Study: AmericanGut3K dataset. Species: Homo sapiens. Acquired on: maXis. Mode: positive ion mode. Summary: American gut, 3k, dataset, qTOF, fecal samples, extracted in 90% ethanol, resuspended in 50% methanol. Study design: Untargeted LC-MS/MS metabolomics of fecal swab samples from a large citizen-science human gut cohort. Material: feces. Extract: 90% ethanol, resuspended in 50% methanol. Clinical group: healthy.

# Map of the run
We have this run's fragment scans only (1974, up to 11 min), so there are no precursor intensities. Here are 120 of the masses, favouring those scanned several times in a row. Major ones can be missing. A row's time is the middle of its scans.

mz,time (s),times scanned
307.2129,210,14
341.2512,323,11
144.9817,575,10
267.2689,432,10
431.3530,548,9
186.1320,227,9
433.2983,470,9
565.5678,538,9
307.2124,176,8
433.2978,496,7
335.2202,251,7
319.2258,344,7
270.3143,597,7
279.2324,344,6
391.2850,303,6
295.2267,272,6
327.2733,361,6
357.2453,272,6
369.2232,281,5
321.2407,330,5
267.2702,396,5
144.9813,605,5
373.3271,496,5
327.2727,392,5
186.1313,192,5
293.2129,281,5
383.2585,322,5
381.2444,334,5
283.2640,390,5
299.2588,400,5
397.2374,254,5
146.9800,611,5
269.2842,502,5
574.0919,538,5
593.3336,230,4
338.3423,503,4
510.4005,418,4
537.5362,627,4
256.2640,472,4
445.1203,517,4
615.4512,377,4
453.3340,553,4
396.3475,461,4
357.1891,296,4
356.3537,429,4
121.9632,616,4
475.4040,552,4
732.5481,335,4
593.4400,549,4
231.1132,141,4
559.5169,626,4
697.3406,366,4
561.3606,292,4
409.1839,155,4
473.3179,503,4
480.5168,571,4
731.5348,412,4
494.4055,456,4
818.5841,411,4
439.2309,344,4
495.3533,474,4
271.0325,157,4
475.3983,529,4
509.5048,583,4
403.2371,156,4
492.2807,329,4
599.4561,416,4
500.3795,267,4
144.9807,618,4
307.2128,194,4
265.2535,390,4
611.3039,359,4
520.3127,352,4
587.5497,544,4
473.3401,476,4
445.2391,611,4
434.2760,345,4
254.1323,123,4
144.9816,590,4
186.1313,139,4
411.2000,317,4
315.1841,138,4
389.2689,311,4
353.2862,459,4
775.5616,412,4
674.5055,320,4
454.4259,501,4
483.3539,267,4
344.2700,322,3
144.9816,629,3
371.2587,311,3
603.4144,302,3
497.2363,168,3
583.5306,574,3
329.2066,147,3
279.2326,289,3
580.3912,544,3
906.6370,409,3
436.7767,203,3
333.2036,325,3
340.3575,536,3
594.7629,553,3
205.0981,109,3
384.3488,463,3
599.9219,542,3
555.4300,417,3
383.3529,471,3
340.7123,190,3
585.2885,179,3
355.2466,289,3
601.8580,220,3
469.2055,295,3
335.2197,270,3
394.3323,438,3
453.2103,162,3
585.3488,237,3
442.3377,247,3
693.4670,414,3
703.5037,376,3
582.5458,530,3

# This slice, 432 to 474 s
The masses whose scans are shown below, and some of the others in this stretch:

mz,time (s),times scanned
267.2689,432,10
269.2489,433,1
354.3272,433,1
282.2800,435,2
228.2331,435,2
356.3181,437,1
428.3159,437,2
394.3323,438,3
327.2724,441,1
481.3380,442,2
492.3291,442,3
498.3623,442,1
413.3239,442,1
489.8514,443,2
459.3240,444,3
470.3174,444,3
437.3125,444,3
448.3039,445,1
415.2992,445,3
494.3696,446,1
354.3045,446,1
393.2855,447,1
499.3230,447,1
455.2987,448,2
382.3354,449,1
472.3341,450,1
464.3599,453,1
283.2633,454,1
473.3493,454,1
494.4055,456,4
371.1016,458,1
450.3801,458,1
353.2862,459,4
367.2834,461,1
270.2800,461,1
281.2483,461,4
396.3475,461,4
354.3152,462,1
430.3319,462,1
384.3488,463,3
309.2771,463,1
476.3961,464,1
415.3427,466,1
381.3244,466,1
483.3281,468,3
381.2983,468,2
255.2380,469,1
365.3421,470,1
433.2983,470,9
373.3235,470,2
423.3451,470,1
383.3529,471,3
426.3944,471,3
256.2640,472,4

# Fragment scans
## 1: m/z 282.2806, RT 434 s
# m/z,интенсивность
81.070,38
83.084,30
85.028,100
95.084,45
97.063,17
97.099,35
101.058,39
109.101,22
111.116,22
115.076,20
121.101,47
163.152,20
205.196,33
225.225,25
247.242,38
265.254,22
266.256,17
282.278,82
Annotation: Best ion formula, uncertain: C18H36NO+. A better scan would help confirm this.

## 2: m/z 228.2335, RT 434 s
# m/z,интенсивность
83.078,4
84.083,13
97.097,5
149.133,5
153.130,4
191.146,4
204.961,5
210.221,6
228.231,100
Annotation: Best ion formula, uncertain: C14H30NO+. A better scan would help confirm this.

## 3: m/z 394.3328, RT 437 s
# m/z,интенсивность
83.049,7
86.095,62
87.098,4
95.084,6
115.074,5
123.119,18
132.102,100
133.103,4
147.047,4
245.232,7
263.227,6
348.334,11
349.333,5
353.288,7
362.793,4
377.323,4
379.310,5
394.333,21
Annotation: C24H44NO3+; most likely C24H43NO3 as [M+H]+. No structure assigned. Class: Carboxylic acids and derivatives. A better scan would help confirm this.
Peak assignments:
- 394.333 precursor
- 132.102 C6H14NO2+
- 95.084 C7H11+
- 83.049 C5H7O+

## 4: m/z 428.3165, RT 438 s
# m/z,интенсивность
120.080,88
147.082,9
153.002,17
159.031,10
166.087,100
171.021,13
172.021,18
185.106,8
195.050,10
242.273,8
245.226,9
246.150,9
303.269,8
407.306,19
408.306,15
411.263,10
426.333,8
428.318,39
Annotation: Likely the lipid FA 18:2 amide of phenylalanine (C27H41NO3, [M+H]+).
Peak assignments:
- 428.318 precursor
- 303.269 C21H35O+
- 245.226 C18H29+
- 166.087 C9H12NO2+
- 159.031 C9H5NO2+•
- 120.080 C8H10N+

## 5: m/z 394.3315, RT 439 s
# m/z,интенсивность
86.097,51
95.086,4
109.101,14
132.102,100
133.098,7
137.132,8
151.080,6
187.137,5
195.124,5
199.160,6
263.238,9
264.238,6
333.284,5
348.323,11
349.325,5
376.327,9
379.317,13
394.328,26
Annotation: A weak lead: FA 18:2 amide of leucine, C24H43NO3, [M+H]+. A better scan would help confirm this.
Peak assignments:
- 394.328 precursor
- 263.238 C18H31O+
- 137.132 C10H17+
- 132.102 C6H14NO2+
- 109.101 C8H13+
- 95.086 C7H11+
- 86.097 C5H12N+

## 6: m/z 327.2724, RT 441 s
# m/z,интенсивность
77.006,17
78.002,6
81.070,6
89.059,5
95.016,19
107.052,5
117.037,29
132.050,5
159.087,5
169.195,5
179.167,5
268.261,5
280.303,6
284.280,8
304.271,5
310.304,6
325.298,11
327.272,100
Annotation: Small ions: 169.195 C12H25+, 89.059 C4H9O2+, 81.070 C6H9+.

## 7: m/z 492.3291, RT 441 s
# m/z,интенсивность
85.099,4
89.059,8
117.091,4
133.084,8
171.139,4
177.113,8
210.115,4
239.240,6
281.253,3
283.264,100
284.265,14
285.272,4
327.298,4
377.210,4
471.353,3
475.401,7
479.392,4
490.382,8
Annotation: Best ion formula, uncertain: C28H46NO6+. A better scan would help confirm this.
Peak assignments:
- 283.264 C18H35O2+

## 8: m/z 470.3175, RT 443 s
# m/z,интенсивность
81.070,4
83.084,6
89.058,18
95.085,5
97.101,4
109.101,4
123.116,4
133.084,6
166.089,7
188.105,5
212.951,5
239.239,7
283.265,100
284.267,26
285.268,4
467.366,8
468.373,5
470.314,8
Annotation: Small ions: 95.085 C7H11+, 83.084 C6H11+.

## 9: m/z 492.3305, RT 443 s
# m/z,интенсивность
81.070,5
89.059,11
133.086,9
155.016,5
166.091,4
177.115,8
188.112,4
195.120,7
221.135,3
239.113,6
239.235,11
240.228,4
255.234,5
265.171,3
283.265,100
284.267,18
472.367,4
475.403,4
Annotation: Best ion formula, uncertain: C28H46NO6+. A better scan would help confirm this.

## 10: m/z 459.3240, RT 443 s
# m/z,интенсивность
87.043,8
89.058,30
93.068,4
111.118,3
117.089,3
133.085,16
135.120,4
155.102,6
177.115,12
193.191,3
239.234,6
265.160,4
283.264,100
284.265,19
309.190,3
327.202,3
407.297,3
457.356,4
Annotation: Best ion formula, uncertain: C27H43N2O4+. A better scan would help confirm this.
Peak assignments:
- 283.264 C18H35O2+
- 177.115 C11H15NO+•
- 87.043 C4H7O2+

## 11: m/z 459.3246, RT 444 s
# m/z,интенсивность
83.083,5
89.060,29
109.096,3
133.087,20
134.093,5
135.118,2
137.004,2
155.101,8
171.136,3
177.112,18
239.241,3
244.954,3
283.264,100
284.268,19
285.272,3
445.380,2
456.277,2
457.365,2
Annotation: Best ion formula, uncertain: C27H43N2O4+. A better scan would help confirm this.
Peak assignments:
- 283.264 C18H35O2+

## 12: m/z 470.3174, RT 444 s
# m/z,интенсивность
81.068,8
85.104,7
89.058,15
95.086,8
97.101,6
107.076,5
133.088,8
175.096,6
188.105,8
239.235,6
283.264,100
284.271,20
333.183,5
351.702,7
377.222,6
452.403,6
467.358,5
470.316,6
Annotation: Small ions: 97.101 C7H13+, 95.086 C7H11+.

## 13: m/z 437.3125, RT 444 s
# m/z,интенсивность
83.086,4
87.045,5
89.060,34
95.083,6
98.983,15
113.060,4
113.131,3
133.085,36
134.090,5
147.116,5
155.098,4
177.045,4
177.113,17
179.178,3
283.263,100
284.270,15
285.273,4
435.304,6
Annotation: Small ions: 89.060 C4H9O2+, 87.045 C4H7O2+.

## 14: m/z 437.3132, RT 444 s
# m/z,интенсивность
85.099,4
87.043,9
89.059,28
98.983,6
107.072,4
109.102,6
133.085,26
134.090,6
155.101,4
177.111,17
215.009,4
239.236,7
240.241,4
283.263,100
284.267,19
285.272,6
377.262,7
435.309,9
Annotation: Formula candidates: C22H45O8+ 0.10. Small ions: 109.102 C8H13+, 89.059 C4H9O2+, 87.043 C4H7O2+.

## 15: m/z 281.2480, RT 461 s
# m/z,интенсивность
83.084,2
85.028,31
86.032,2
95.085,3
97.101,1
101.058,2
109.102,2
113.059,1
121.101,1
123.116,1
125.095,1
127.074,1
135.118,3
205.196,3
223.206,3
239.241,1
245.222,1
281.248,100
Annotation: C18H33O2+; most likely C18H32O2 as [M+H]+. No structure assigned.
Peak assignments:
- 281.248 precursor
- 223.206 C15H27O+ (loss of C3H6O)
- 127.074 C7H11O2+
- 123.116 C9H15+
- 113.059 C6H9O2+
- 97.101 C7H13+
- 95.085 C7H11+
- 85.028 C4H5O2+
Possible structures for C18H32O2 [M+H]+ (probability):
- CCCCCCCCCCCCC1CC(=O)C=C(C)O1 (in silico): 14%
- 5,5-dihexylcyclohexane-1,3-dione, CCCCCCC1(CCCCCC)CC(=O)CC(=O)C1: 4%
- other: 82%

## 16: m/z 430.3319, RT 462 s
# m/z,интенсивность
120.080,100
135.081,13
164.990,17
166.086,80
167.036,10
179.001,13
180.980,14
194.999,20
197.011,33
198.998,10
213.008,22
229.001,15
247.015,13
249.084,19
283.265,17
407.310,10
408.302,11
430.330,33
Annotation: The ion is C27H44NO3+.

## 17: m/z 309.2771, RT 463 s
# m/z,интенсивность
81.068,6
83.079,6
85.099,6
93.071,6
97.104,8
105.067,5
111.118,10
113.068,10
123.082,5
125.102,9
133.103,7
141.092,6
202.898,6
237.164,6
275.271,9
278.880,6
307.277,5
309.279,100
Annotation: The ion is C20H37O2+. A better scan would help confirm this.

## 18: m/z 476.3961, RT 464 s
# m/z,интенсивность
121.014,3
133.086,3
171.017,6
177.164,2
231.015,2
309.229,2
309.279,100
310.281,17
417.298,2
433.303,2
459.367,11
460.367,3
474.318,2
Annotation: The ion is C26H54NO6+. Much of the strong signal is not assigned to this ion.

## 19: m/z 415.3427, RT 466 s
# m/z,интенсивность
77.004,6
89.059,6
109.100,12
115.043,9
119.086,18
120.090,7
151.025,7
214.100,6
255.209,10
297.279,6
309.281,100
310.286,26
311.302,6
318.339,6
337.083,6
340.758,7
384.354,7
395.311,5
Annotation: Best ion formula, uncertain: C24H47O5+. A better scan would help confirm this.

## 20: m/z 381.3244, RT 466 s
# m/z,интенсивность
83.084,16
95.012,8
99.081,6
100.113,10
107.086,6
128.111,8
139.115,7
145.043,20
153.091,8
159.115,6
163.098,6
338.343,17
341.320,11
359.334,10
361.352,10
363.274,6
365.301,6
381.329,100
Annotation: Small ions: 107.086 C8H11+, 100.113 C6H14N+, 99.081 C6H11O+, 95.012 C5H3O2+.

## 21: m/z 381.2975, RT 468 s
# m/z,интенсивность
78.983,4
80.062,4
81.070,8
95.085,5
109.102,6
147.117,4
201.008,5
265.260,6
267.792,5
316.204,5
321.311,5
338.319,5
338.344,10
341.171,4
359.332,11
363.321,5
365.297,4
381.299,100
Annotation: Best ion formula, uncertain: C23H41O4+. A better scan would help confirm this.

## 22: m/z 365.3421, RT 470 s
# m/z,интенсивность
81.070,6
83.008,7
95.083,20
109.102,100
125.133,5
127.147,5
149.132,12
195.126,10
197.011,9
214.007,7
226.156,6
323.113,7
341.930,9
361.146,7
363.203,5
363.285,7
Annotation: Best ion formula, uncertain: C24H45O2+.
Peak assignments:
- 149.132 C11H17+
- 125.133 C9H17+
- 109.102 C8H13+
- 81.070 C6H9+

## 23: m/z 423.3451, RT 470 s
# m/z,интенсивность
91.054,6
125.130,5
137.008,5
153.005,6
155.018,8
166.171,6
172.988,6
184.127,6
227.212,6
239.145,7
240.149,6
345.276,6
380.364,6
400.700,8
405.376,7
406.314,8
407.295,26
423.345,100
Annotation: Best ion formula, uncertain: C24H48NaO4+. This ion alone may not settle the call.

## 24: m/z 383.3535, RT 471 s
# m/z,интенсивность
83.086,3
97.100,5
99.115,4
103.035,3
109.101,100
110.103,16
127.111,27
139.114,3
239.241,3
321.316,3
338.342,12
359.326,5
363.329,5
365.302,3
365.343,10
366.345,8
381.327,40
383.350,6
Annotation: Best ion formula, uncertain: C24H47O3+.
Peak assignments:
- 383.350 precursor
- 365.343 C24H45O2+ (loss of H2O)
- 127.111 C8H15O+
- 109.101 C8H13+

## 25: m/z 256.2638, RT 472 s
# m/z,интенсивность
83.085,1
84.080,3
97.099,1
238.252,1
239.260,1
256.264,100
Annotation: The ion is C16H34NO+.
Peak assignments:
- 256.264 precursor
- 238.252 C16H32N+ (loss of H2O)
- 84.080 C5H10N+
- 83.085 C6H11+

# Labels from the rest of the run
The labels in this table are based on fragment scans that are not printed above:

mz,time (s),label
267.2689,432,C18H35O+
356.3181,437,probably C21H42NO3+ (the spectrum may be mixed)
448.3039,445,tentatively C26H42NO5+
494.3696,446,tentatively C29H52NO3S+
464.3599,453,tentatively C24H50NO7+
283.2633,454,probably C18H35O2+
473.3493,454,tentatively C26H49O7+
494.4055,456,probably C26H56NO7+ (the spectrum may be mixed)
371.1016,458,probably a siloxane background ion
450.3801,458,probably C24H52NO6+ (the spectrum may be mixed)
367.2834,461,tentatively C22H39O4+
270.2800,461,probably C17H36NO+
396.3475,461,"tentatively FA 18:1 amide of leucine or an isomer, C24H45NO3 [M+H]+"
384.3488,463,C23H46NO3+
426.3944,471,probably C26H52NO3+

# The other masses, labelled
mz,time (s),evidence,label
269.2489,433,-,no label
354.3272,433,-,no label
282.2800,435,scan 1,tentatively C18H36NO+
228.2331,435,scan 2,tentatively C14H30NO+
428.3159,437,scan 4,"likely FA 18:2 amide of phenylalanine, C27H41NO3 [M+H]+"
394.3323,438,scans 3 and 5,"tentatively FA 18:2 amide of leucine, C24H43NO3 [M+H]+"
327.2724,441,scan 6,no label
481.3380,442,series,"likely a PEG-type polymer or detergent, one of a series 44.026 Da apart in neutral mass"
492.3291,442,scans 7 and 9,tentatively C28H46NO6+
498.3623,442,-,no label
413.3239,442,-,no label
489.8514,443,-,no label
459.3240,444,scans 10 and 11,tentatively C27H43N2O4+
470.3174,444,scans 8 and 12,no label
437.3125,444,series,"likely a PEG-type polymer or detergent, one of a series 44.026 Da apart in neutral mass"
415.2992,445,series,"likely a PEG-type polymer or detergent, one of a series 44.026 Da apart in neutral mass"
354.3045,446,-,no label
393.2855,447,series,"likely a PEG-type polymer or detergent, one of a series 44.026 Da apart in neutral mass"
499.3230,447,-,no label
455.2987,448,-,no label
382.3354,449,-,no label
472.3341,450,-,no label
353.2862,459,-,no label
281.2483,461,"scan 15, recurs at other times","probably C18H32O2 [M+H]+ (perhaps background, or a peak's tail)"
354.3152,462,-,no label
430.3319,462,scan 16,probably C27H44NO3+
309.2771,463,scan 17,probably C20H37O2+
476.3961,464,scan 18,probably C26H54NO6+ (the spectrum may be mixed)
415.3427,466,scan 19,tentatively C24H47O5+
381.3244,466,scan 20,no label
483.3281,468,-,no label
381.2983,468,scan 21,tentatively C23H41O4+
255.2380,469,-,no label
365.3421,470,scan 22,tentatively C24H45O2+
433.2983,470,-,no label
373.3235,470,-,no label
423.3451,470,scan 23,tentatively C24H48NaO4+
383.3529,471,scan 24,tentatively C24H47O3+
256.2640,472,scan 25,C16H34NO+